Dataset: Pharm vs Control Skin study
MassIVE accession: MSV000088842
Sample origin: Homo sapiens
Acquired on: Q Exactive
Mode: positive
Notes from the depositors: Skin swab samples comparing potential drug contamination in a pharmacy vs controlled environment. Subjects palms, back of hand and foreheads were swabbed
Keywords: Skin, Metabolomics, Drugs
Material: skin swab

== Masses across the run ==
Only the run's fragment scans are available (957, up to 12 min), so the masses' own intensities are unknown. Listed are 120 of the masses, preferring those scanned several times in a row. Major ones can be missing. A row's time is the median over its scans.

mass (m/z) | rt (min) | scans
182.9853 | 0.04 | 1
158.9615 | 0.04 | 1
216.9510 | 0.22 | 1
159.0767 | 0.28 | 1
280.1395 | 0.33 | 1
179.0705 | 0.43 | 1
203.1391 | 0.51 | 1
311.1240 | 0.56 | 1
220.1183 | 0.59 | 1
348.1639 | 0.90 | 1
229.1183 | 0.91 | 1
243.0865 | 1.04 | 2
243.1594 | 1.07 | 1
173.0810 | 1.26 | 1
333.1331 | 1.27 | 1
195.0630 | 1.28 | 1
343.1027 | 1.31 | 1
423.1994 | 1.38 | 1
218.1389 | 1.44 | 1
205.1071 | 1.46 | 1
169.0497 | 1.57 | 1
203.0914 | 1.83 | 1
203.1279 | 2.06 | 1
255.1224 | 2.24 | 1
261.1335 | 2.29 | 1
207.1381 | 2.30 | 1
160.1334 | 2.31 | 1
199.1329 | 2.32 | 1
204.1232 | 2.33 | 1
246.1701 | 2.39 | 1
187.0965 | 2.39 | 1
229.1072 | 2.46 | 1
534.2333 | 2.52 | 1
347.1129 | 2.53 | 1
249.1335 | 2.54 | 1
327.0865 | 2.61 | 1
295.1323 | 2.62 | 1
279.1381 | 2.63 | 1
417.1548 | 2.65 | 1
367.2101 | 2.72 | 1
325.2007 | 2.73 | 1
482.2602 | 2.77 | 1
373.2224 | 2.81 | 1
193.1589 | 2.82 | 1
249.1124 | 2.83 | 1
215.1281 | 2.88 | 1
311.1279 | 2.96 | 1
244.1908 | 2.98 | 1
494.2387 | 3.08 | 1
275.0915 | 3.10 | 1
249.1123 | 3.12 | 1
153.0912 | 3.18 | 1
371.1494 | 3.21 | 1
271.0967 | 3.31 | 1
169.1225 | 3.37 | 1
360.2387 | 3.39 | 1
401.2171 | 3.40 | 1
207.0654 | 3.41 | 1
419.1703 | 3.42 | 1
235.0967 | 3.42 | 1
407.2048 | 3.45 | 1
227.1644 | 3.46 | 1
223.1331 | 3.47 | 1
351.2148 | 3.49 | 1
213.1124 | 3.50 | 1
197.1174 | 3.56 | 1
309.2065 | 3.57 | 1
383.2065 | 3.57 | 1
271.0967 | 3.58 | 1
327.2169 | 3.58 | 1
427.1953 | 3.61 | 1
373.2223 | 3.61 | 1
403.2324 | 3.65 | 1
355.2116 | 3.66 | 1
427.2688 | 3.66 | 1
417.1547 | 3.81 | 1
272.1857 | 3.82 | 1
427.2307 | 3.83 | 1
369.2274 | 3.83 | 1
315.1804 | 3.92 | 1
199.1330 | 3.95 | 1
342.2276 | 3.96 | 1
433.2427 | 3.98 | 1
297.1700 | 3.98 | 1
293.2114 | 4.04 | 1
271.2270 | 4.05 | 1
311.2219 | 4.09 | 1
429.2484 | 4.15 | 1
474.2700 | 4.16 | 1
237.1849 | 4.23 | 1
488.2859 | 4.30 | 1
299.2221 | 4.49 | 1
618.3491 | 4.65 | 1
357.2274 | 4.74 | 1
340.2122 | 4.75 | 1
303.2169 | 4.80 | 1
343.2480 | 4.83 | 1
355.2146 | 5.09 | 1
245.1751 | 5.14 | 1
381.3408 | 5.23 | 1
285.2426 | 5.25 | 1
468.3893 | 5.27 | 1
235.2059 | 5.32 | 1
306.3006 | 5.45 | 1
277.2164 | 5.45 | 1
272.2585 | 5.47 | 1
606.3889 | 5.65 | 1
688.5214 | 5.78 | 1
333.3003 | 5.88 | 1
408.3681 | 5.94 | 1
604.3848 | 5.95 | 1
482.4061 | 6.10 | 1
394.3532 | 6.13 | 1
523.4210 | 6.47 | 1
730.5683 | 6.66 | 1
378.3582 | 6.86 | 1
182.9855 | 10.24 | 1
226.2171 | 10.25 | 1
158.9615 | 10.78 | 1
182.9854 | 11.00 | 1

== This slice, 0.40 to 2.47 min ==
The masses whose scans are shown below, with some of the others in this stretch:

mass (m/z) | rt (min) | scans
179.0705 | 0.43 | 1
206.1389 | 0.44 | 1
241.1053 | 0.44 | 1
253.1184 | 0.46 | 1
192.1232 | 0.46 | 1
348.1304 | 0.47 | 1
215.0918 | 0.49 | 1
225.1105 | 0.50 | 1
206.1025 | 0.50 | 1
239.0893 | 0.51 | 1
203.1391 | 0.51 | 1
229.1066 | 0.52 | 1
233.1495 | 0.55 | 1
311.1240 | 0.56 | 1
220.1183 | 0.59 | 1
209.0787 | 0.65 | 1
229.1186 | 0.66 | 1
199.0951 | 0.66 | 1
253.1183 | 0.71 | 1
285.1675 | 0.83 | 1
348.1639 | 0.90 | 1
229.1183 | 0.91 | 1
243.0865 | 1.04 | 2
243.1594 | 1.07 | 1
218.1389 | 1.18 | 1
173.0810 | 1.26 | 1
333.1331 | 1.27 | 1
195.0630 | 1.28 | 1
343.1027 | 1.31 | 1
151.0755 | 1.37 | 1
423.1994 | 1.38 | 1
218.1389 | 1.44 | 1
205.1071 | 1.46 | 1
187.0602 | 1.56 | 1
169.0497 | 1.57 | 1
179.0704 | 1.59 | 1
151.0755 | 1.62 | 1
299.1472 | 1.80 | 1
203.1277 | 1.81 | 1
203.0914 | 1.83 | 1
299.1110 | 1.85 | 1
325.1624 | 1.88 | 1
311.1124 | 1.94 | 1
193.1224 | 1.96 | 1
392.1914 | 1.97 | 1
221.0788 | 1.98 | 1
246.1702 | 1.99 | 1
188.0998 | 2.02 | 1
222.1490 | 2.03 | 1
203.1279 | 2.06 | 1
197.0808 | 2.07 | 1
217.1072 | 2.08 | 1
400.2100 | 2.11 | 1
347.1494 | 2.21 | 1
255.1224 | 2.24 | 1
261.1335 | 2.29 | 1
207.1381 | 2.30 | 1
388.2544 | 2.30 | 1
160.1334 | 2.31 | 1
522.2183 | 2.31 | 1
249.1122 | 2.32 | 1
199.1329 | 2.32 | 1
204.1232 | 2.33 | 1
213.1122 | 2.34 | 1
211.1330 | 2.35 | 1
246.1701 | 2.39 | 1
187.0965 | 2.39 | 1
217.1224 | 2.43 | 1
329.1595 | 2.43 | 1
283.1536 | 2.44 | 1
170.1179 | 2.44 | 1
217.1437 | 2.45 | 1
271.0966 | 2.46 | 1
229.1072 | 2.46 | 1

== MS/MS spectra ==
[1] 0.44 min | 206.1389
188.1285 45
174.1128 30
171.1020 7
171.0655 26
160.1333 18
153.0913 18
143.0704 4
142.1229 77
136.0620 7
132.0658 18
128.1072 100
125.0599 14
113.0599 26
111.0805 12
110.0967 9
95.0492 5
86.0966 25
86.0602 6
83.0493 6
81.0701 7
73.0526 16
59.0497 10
Peaks explained: 188.1285 C9H18NO3+, 174.1128 C8H16NO3+, 142.1229 C8H16NO+, 128.1072 C7H14NO+. Likely Dexpanthenol, CC(C)(CO)C(O)C(=O)NCCCO or a close isomer (C9H19NO4, [M+H]+). Confidence 0.75.
Structure candidates for C9H19NO4 [M+H]+, most likely first:
- Dexpanthenol, CC(C)(CO)C(O)C(=O)NCCCO 0.47
- 2,4-dihydroxy-2-(3-hydroxypropylamino)-3,3-dimethylbutanal, CC(C)(CO)C(O)(C=O)NCCCO 0.04
- other 0.49

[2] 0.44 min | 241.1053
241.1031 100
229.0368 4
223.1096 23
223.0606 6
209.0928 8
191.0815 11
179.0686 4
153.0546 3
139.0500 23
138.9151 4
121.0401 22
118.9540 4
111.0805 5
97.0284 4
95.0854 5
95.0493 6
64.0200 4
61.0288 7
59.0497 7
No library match. Formula: undetermined. Fragments with one fitting formula: 111.0805 C7H11O+, 97.0284 C5H5O2+, 95.0854 C7H11+, 95.0493 C6H7O+, 61.0288 C2H5O2+.

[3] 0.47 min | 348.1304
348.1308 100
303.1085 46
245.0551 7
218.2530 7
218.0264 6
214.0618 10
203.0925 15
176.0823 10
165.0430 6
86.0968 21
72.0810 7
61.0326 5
Likely formula C15H17N5O5 ([M+H]+, ion C15H18N5O5+). This scan alone may not settle the call. Confidence 0.77.

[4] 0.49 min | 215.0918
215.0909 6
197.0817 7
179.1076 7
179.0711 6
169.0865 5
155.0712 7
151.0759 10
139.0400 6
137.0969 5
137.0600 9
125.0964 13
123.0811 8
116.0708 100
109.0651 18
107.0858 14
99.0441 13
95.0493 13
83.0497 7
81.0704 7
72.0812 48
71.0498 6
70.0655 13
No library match. Formula: undetermined. Fragments with one fitting formula: 109.0651 C7H9O+, 107.0858 C8H11+, 99.0441 C5H7O2+, 72.0812 C4H10N+, 70.0655 C4H8N+.

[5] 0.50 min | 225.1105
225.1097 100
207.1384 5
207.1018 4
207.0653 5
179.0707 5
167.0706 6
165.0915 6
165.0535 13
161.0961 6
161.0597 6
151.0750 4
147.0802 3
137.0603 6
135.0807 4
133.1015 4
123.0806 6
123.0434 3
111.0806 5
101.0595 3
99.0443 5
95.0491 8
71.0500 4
Ion formula probably C10H18NaO4+. This scan alone may not settle the call.

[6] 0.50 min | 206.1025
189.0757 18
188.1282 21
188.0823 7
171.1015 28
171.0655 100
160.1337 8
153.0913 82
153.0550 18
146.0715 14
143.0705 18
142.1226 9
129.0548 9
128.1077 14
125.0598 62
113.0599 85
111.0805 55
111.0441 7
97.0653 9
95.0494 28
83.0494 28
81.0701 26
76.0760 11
Ion formula probably C8H16NO5+. Confidence 0.59.

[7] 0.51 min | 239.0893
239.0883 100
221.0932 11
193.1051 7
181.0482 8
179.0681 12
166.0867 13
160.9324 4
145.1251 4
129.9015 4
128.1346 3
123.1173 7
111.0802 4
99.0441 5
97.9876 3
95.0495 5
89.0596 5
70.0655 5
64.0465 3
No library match. Formula: undetermined. Precursor loses C2H4O2 to 179.0681. Fragments with one fitting formula: 166.0867 C9H12NO2+, 99.0441 C5H7O2+, 95.0495 C6H7O+, 89.0596 C4H9O2+, 70.0655 C4H8N+.

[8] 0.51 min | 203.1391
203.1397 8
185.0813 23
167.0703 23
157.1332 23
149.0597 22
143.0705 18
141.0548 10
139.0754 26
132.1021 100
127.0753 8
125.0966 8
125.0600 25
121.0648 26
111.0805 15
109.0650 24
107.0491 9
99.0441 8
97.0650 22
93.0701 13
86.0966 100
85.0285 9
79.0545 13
Tentatively Ala-Leu, CC(C)CC(NC(=O)C(C)N)C(=O)O or a related isomer (C9H18N2O3, [M+H]+). Confidence 0.56.
Structure candidates for C9H18N2O3 [M+H]+, most likely first:
- Ala-Leu, CC(C)CC(NC(=O)C(C)N)C(=O)O 0.46
- Ala-Ile, CCC(C)C(NC(=O)C(C)N)C(=O)O 0.18
- other 0.36

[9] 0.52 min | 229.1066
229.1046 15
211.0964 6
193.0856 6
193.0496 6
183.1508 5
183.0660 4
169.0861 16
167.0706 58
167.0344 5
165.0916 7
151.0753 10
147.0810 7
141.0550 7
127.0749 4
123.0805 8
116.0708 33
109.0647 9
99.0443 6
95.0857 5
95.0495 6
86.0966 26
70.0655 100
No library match. Formula: undetermined. Precursor loses C2H4O2 to 169.0861. Fragments with one fitting formula: 169.0861 C9H13O3+, 167.0706 C9H11O3+, 109.0647 C7H9O+, 86.0966 C5H12N+, 70.0655 C4H8N+.

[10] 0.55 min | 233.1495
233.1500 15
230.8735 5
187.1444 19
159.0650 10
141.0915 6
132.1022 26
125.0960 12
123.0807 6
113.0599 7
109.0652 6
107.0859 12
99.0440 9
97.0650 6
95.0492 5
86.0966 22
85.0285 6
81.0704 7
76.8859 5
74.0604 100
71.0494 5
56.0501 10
Likely formula C10H20N2O4 ([M+H]+, ion C10H21N2O4+). Confidence 0.93. Class: Carboxylic acids and derivatives.

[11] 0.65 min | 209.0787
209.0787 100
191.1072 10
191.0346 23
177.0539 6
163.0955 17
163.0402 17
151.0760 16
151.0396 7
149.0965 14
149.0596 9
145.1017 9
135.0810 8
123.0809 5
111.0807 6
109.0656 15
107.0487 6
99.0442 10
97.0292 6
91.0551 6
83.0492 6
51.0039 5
The ion is C9H14NaO4+. This ion alone may not settle the call.

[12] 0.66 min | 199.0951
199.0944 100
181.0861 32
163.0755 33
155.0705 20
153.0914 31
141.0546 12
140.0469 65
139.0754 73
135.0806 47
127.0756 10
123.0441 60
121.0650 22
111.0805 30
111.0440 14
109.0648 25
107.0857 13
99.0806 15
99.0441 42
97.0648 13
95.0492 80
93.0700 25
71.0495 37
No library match. Formula: undetermined. Fragments with one fitting formula: 139.0754 C8H11O2+, 135.0806 C9H11O+, 123.0441 C7H7O2+, 99.0441 C5H7O2+, 95.0492 C6H7O+.

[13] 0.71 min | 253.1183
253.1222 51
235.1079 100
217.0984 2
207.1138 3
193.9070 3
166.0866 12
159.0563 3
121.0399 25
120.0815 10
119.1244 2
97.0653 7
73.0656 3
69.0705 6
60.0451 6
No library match. Tentative formulas, best first: C12H17N2O4+ 0.96. Top candidate: [M+H]+ of C12H16N2O4. Precursor loses H2O to 235.1079. Fragments with one fitting formula: 166.0866 C9H12NO2+, 97.0653 C6H9O+.

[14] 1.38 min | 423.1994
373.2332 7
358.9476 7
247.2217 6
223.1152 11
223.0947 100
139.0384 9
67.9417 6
Ion formula probably C20H32NaO8+. Confidence 0.87.

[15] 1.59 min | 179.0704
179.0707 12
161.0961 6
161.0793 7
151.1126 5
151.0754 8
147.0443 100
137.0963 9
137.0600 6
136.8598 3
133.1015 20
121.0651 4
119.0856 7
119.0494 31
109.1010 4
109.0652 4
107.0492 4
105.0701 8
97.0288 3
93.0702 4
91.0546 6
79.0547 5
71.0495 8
Tentatively Methyl 4-hydroxycinnamate, COC(=O)C=Cc1ccc(O)cc1 or a related isomer (C10H10O3, [M+H]+). Confidence 0.53.
Structure candidates for C10H10O3 [M+H]+, most likely first:
- Methyl 4-hydroxycinnamate, COC(=O)C=Cc1ccc(O)cc1 0.39
- Coniferyl aldehyde, COc1cc(C=CC=O)ccc1O 0.07
- other 0.54

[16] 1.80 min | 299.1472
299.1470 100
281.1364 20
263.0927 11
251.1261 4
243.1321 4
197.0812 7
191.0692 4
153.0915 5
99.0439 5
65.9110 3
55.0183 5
Ion formula probably C13H24NaO6+. This scan alone may not settle the call. Confidence 0.70.

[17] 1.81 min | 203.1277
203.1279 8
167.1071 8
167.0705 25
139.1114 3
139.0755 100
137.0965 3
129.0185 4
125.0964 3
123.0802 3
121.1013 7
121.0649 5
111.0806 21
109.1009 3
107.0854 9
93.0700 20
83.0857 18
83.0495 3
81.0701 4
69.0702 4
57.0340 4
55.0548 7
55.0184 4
Peaks explained: 139.0755 C8H11O2+, 111.0806 C7H11O+, 93.0700 C7H9+. Tentatively Sebacic acid, O=C(O)CCCCCCCCC(=O)O or a related isomer (C10H18O4, [M+H]+). Confidence 0.52.
Structure candidates for C10H18O4 [M+H]+, most likely first:
- Sebacic acid, O=C(O)CCCCCCCCC(=O)O 0.43
- other 0.57

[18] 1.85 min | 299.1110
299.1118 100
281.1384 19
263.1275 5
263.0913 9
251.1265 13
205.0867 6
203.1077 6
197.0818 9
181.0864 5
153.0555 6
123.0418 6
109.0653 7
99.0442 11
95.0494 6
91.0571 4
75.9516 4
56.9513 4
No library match. Formula: undetermined. Fragments with one fitting formula: 109.0653 C7H9O+, 99.0442 C5H7O2+, 95.0494 C6H7O+.

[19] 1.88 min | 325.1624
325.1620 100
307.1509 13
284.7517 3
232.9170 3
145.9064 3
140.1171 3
Ion formula probably C15H26NaO6+.

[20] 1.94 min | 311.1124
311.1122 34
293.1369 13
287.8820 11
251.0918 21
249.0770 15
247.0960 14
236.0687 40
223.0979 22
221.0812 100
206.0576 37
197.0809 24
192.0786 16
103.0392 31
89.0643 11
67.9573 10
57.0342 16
Ion formula probably C15H19O7+. This scan alone may not settle the call. Confidence 0.77.

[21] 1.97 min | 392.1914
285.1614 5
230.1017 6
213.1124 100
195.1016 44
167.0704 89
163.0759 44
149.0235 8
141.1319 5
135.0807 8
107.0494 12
Fragments: 213.1124 C11H17O4+, 195.1016 C11H15O3+, 167.0704 C9H11O3+, 163.0759 C10H11O2+, 149.0235 C8H5O3+, 107.0494 C7H7O+. Tentatively Dihydrosyringin, COc1cc(CCCO)cc(OC)c1OC1OC(CO)C(O)C(O)C1O or a related isomer (C17H26O9, [M+NH4]+). Confidence 0.60.

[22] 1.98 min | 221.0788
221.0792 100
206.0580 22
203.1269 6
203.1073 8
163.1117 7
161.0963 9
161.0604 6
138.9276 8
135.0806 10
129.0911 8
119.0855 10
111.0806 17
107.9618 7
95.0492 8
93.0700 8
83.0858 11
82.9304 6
The ion is C10H14NaO4+. This ion alone may not settle the call. Confidence 0.91.

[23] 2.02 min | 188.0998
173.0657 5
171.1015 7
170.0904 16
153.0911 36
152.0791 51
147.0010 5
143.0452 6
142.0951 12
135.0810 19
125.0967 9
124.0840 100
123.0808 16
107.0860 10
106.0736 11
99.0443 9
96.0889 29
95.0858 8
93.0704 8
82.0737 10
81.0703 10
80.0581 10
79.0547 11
The ion is C9H15O4+. The selected precursor is its M+1 isotope peak.

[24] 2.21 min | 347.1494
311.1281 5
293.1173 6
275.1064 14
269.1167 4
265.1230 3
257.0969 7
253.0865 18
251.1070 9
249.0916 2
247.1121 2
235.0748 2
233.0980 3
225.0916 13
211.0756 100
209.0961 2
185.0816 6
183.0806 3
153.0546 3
Tentatively Oc1ccc2cc1-c1cc(ccc1O)CC(O)C(O)CC(O)C(O)C2 or a related isomer (C19H22O6, [M+H]+). Confidence 0.51.
Structure candidates for C19H22O6 [M+H]+, most likely first:
- Oc1ccc2cc1-c1cc(ccc1O)CC(O)C(O)CC(O)C(O)C2 0.35
- Oc1ccc2cc1-c1cc(ccc1O)CC(O)C(O)C(O)CC(O)C2 0.11
- other 0.54

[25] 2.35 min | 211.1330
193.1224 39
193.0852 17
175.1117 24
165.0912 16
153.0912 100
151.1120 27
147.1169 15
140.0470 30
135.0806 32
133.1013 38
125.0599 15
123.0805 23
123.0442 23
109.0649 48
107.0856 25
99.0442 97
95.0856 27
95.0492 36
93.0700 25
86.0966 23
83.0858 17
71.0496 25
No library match. Formula: undetermined. Precursor loses H2O to 193.1224, 2 H2O to 175.1117, C2H6O to 165.0912, C2H4O2 to 151.1120. Fragments with one fitting formula: 153.0912 C9H13O2+, 133.1013 C10H13+, 109.0649 C7H9O+, 99.0442 C5H7O2+, 95.0492 C6H7O+.

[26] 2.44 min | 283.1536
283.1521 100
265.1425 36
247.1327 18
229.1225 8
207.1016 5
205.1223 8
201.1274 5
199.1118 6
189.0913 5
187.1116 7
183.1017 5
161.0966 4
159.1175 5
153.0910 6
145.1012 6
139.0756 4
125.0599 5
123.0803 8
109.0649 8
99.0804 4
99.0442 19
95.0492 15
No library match. Formula: undetermined. Precursor loses H2O to 265.1425, 2 H2O to 247.1327, 3 H2O to 229.1225. Fragments with one fitting formula: 159.1175 C12H15+, 145.1012 C11H13+, 109.0649 C7H9O+, 99.0442 C5H7O2+, 95.0492 C6H7O+.

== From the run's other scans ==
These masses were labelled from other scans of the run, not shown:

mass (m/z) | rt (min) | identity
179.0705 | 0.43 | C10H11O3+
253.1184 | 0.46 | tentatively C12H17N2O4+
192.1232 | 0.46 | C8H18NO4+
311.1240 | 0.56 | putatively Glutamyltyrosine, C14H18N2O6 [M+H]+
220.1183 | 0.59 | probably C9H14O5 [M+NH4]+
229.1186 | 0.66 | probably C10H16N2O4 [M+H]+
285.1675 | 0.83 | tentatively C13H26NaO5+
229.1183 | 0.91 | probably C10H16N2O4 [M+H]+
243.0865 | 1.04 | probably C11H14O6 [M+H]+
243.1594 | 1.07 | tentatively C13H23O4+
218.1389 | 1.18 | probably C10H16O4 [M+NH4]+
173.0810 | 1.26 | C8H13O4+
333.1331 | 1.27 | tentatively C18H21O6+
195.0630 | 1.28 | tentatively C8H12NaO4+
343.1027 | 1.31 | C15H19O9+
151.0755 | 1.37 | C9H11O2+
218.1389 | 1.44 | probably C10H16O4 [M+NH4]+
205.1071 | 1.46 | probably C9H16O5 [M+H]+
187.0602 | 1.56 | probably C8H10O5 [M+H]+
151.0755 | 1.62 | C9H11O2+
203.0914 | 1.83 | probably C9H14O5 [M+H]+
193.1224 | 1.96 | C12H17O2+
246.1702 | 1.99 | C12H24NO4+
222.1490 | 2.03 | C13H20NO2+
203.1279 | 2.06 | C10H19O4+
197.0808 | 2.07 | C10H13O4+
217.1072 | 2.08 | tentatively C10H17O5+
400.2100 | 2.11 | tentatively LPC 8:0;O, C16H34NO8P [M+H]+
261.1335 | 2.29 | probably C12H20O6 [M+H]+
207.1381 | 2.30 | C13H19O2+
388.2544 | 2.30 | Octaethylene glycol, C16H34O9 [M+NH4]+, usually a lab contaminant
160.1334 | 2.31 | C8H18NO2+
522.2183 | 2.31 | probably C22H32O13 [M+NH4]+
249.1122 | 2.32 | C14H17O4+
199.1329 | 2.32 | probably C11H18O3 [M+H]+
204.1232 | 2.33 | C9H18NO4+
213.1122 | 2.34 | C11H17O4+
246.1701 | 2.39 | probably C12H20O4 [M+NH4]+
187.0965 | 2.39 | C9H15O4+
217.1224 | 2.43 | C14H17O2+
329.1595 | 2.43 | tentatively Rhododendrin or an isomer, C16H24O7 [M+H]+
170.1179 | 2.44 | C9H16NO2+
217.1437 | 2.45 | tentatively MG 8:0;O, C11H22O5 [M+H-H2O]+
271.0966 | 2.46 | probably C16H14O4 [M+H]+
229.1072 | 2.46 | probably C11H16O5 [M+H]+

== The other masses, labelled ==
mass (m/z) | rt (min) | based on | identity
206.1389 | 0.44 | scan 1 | likely Dexpanthenol or an isomer, C9H19NO4 [M+H]+
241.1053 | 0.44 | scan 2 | unlabelled
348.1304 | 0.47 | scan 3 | probably C15H17N5O5 [M+H]+
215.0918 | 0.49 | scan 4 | unlabelled
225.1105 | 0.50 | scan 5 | tentatively C10H18NaO4+
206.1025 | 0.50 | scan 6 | tentatively C8H16NO5+
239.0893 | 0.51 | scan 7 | unlabelled
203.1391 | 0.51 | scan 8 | tentatively Ala-Leu or an isomer, C9H18N2O3 [M+H]+
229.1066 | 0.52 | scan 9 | unlabelled
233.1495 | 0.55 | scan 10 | probably C10H20N2O4 [M+H]+
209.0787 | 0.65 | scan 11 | probably C9H14NaO4+
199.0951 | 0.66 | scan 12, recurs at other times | unlabelled (perhaps background, or a peak's tail)
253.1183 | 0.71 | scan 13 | unlabelled
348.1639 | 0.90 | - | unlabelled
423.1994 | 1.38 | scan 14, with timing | probably [2M+Na]+ of the molecule that gives 218.1389 (C10H16O4)
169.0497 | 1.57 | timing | probably [M+H-H2O]+ of the molecule that gives 187.0602 (C8H10O5)
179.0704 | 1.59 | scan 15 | tentatively Methyl 4-hydroxycinnamate or an isomer, C10H10O3 [M+H]+
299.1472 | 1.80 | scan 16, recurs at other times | tentatively C13H24NaO6+ (perhaps background, or a peak's tail)
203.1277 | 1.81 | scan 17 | tentatively Sebacic acid or an isomer, C10H18O4 [M+H]+
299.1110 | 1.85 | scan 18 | unlabelled
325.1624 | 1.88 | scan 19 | tentatively C15H26NaO6+
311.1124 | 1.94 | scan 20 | tentatively C15H19O7+
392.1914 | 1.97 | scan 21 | tentatively Dihydrosyringin or an isomer, C17H26O9 [M+NH4]+
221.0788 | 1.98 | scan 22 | probably C10H14NaO4+
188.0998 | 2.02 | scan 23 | perhaps an isotope peak of C9H15O4+
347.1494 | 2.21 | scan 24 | tentatively Oc1ccc2cc1-c1cc(ccc1O)CC(O)C(O)CC(O)C(O)C2 or an isomer, C19H22O6 [M+H]+
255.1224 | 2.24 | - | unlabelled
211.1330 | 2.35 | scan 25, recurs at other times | unlabelled (perhaps background, or a peak's tail)
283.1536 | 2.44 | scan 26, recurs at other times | unlabelled (perhaps background, or a peak's tail)

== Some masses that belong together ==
- At 1.44 min, 2 masses probably come from one molecule, C10H16O4: 218.1389 [M+NH4]+ and 423.1994 [2M+Na]+.
- At 1.56 min, 2 masses probably come from one molecule, C8H10O5: 187.0602 [M+H]+ and 169.0497 [M+H-H2O]+.